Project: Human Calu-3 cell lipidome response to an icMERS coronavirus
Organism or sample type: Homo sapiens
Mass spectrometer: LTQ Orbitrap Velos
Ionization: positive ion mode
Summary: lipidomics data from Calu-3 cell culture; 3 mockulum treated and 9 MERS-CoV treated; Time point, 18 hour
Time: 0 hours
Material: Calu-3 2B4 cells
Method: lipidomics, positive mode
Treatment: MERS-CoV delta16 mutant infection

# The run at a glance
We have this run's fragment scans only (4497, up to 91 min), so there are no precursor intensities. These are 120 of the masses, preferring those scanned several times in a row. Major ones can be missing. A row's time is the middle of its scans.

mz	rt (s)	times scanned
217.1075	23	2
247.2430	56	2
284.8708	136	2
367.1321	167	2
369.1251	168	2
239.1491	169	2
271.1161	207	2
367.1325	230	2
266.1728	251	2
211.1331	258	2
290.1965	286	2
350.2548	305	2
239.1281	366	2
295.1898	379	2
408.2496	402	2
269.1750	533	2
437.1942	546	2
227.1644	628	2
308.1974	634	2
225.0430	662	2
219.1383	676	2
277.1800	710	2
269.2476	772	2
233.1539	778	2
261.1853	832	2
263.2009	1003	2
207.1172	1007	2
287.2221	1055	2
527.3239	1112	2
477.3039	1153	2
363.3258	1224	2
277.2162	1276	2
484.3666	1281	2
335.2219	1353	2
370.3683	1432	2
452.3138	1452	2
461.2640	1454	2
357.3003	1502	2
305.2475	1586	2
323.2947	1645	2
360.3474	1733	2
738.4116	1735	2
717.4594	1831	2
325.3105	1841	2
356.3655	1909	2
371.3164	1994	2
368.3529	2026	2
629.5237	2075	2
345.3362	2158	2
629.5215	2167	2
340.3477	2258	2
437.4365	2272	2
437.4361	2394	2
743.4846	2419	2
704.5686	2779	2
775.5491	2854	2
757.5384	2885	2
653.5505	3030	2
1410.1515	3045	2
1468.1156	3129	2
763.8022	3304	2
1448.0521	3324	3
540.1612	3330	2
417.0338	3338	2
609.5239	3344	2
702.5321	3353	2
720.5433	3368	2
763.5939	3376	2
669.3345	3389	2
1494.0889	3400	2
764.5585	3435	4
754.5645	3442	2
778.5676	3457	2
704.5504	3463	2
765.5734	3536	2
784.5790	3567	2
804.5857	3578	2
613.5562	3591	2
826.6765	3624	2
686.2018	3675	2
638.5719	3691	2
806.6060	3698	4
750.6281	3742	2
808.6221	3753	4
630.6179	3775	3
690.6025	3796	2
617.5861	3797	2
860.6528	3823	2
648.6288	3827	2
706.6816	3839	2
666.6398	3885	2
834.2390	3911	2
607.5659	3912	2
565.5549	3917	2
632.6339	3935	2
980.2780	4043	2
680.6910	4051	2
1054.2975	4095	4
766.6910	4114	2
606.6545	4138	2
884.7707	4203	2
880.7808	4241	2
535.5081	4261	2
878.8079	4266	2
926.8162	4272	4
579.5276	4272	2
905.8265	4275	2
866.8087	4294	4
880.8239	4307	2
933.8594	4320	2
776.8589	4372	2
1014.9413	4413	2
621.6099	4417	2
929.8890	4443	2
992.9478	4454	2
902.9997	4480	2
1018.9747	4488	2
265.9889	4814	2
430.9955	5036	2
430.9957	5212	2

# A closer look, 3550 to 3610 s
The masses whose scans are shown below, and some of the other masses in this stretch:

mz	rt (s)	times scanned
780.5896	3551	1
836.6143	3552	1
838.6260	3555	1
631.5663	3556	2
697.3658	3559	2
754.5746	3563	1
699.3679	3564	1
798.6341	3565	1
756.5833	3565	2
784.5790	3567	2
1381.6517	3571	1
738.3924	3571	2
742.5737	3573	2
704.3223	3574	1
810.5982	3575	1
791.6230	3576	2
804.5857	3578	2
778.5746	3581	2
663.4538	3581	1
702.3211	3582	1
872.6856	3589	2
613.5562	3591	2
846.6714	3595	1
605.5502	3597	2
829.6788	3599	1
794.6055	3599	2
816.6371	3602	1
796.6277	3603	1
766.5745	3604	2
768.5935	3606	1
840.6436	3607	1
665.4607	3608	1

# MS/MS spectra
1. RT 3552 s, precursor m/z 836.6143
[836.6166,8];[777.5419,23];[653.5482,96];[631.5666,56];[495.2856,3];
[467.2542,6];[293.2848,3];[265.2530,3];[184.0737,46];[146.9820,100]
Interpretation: Ion C46H88NNaO8P+, likely [M+Na]+ of C46H88NO8P; structure open. (p = 0.82). Likely class: Glycerophospholipids. This scan alone may not settle the call.
Peak formulas, by exact mass:
- 146.9820 C2H5NaO4P+
- 467.2542 C23H41NaO6P+
- 777.5419 C43H79NaO8P+
- 836.6166 C46H88NNaO8P+ precursor

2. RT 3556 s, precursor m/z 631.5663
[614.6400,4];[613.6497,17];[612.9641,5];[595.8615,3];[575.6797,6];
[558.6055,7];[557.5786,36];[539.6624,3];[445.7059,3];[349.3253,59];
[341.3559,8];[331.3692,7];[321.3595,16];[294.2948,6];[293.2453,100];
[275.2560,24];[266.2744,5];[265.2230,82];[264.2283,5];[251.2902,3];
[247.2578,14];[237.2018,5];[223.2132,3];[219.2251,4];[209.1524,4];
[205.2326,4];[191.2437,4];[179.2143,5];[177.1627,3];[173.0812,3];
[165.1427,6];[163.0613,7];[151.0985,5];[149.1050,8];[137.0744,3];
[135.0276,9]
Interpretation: Ion formula probably C41H75O4+. This scan alone may not settle the call.

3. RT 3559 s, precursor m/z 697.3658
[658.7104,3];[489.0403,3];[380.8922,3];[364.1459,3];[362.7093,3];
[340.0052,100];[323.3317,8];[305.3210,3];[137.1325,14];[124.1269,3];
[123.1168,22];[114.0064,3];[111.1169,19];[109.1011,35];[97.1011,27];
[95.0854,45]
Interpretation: Fragments with one fitting formula: 137.1325 C10H17+, 123.1168 C9H15+, 111.1169 C8H15+, 109.1011 C8H13+, 97.1011 C7H13+, 95.0854 C7H11+.

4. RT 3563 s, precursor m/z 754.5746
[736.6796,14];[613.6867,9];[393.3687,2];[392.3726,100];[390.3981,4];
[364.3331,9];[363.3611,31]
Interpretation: Ion formula C43H81NO7P+; adduct and structure open. This scan alone may not settle the call. Much of the strong signal is not assigned to this ion.

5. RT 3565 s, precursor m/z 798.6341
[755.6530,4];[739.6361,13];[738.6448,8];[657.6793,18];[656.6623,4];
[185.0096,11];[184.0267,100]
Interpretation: Ion formula probably C46H89NO7P+. This scan alone may not settle the call.

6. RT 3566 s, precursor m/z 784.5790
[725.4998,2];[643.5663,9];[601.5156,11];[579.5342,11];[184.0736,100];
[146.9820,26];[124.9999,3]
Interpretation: Ion formula probably C42H84NNaO8P+. Another ion of the same compound would help confirm this. (p = 0.63).
Peak formulas, by exact mass:
- 146.9820 C2H5NaO4P+
- 601.5156 C37H70NaO4+
- 643.5663 C40H76NaO4+

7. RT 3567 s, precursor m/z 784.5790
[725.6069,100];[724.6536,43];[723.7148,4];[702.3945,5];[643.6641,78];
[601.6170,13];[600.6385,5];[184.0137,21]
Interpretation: Ion formula probably C42H84NNaO8P+. Another ion of the same compound would help confirm this.

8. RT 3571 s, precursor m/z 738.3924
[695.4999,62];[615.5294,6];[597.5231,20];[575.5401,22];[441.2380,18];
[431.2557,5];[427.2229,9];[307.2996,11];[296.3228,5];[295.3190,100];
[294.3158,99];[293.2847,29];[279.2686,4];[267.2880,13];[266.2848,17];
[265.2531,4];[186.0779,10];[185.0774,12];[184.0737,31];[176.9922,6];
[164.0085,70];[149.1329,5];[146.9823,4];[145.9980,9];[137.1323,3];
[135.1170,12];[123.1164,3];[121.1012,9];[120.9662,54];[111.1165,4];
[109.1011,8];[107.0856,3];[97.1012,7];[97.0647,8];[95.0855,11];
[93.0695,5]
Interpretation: Fragments with one fitting formula: 149.1329 C11H17+, 135.1170 C10H15+, 121.1012 C9H13+, 109.1011 C8H13+, 97.1012 C7H13+, 97.0647 C6H9O+, 95.0855 C7H11+, 93.0695 C7H9+.

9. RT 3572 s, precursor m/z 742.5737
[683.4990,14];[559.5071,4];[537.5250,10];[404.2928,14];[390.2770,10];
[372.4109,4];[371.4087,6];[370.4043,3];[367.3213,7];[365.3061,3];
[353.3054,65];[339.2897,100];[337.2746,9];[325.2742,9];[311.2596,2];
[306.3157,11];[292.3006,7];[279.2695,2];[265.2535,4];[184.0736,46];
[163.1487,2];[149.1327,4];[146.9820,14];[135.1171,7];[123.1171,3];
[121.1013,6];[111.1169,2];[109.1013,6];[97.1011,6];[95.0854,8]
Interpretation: Ion formula probably C42H81NO7P+.
Peak formulas, by exact mass:
- 95.0854 C7H11+
- 97.1011 C7H13+
- 109.1013 C8H13+
- 121.1013 C9H13+
- 135.1171 C10H15+
- 149.1327 C11H17+
- 184.0736 C5H15NO4P+
- 292.3006 C20H38N+
- 306.3157 C21H40N+
- 325.2742 C20H37O3+
- 337.2746 C21H37O3+
- 339.2897 C21H39O3+
- 353.3054 C22H41O3+
- 367.3213 C23H43O3+
- 390.2770 C20H41NO4P+
- 404.2928 C21H43NO4P+
- 537.5250 C35H69O3+
- 683.4990 C39H72O7P+

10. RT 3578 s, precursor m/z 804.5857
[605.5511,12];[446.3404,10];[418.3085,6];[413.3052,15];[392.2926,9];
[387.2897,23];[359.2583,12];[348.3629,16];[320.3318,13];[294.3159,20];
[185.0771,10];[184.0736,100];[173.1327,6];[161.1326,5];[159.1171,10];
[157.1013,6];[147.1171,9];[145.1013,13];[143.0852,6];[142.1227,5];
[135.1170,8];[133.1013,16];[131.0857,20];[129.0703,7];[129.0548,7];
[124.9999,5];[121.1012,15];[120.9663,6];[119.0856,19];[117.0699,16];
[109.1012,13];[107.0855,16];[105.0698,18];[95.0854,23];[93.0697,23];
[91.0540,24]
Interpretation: Fragments with one fitting formula: 173.1327 C13H17+, 159.1171 C12H15+, 157.1013 C12H13+, 147.1171 C11H15+, 145.1013 C11H13+, 143.0852 C11H11+, 135.1170 C10H15+, 133.1013 C10H13+, 131.0857 C10H11+, 129.0703 C10H9+, 129.0548 C6H9O3+, 121.1012 C9H13+, 119.0856 C9H11+, 117.0699 C9H9+, 109.1012 C8H13+, 107.0855 C8H11+, 105.0698 C8H9+, 95.0854 C7H11+, 93.0697 C7H9+, 91.0540 C7H7+. Often a marker: 91.0540 (benzyl or tropylium); isomers are possible.

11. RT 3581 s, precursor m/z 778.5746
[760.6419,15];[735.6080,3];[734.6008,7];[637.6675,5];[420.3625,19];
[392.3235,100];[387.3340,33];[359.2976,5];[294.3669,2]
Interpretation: Ion formula probably C45H81NO7P+. This scan alone may not settle the call.

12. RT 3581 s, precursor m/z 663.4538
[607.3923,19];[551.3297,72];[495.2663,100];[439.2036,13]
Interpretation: Likely Tris(2,4-di-tert-butylphenyl)phosphate, CC(C)(C)c1ccc(OP(=O)(Oc2ccc(C(C)(C)C)cc2C(C)(C)C)Oc2ccc(C(C)(C)C)cc2C(C)(C)C)c(C(C)(C)C)c1 or a close isomer (C42H63O4P, [M+H]+). (p = 0.75). Likely class: Organic phosphoric acids and derivatives.
Chance of each structure for C42H63O4P [M+H]+:
- Tris(2,4-di-tert-butylphenyl)phosphate, CC(C)(C)c1ccc(OP(=O)(Oc2ccc(C(C)(C)C)cc2C(C)(C)C)Oc2ccc(C(C)(C)C)cc2C(C)(C)C)c(C(C)(C)C)c1 40%
- tris(3,5-ditert-butylphenyl) phosphate, CC(C)(C)c1cc(OP(=O)(Oc2cc(C(C)(C)C)cc(C(C)(C)C)c2)Oc2cc(C(C)(C)C)cc(C(C)(C)C)c2)cc(C(C)(C)C)c1 4%
- other 56%
Peak formulas, by exact mass:
- 439.2036 C26H32O4P+
- 495.2663 C30H40O4P+
- 551.3297 C34H48O4P+
- 607.3923 C38H56O4P+

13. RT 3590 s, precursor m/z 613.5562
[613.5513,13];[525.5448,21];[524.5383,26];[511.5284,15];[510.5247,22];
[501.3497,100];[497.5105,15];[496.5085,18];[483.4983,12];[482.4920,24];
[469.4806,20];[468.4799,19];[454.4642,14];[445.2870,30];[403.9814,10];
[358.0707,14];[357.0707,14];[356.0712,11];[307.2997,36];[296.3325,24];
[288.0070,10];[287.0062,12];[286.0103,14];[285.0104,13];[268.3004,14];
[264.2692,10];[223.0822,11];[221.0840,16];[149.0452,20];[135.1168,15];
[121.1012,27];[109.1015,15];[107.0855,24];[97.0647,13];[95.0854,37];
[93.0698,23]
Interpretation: Fragments with one fitting formula: 135.1168 C10H15+, 121.1012 C9H13+, 109.1015 C8H13+, 107.0855 C8H11+, 97.0647 C6H9O+, 95.0854 C7H11+, 93.0698 C7H9+.

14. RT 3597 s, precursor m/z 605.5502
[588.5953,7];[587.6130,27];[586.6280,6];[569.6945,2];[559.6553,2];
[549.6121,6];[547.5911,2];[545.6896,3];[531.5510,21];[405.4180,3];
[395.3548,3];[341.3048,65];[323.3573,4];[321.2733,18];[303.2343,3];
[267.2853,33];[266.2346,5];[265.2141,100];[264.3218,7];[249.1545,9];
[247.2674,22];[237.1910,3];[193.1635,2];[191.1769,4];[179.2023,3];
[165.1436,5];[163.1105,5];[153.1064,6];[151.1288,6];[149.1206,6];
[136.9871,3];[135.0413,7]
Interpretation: Ion formula probably C39H73O4+.

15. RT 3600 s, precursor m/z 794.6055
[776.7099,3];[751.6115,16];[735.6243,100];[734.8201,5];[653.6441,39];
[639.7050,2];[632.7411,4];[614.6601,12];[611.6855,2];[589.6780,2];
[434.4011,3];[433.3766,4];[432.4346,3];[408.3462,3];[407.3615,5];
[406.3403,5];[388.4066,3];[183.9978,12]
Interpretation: Ion formula probably C46H85NO7P+. Much of the strong signal is not assigned to this ion.

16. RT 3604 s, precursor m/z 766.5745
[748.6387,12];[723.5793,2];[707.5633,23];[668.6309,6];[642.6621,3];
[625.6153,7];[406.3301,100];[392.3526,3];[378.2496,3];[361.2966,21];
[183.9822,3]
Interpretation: Ion formula probably C44H81NO7P+.

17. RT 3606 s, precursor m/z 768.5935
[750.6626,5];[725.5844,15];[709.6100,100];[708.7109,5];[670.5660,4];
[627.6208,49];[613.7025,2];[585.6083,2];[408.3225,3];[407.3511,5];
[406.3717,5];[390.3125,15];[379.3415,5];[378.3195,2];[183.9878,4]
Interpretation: Ion formula probably C44H83NO7P+. This scan alone may not settle the call. Much of the strong signal is not assigned to this ion.

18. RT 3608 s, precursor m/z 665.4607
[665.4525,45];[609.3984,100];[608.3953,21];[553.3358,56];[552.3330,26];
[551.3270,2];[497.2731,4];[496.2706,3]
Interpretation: Precursor loses C4H8 to 609.3984. Tentative formulas, best first: C36H66NaO9+, score 0.20.

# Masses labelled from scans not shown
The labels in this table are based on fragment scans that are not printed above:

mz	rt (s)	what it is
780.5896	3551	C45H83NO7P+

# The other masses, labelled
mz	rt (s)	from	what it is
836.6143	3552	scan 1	probably C46H88NO8P [M+Na]+
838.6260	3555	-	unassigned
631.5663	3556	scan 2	tentatively C41H75O4+
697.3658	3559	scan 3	unassigned
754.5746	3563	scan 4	probably C43H81NO7P+ (the spectrum may be mixed)
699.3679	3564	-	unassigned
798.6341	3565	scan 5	tentatively C46H89NO7P+
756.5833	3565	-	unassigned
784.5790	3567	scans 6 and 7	tentatively C42H84NNaO8P+
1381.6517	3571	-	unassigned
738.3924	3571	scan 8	unassigned
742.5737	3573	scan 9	tentatively C42H81NO7P+
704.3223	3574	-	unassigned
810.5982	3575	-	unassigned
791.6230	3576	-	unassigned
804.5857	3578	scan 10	unassigned
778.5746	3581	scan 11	tentatively C45H81NO7P+
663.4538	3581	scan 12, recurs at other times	likely Tris(2,4-di-tert-butylphenyl)phosphate or an isomer, C42H63O4P [M+H]+, usually a lab contaminant (perhaps background, or a peak's tail)
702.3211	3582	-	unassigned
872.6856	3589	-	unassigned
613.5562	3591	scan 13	unassigned
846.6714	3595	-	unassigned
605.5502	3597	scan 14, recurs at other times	tentatively C39H73O4+ (perhaps background, or a peak's tail)
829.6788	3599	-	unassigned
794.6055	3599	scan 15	tentatively C46H85NO7P+ (the spectrum may be mixed)
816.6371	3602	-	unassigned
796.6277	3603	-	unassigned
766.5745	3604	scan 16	tentatively C44H81NO7P+
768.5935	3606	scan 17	tentatively C44H83NO7P+ (the spectrum may be mixed)
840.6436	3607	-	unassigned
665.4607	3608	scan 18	unassigned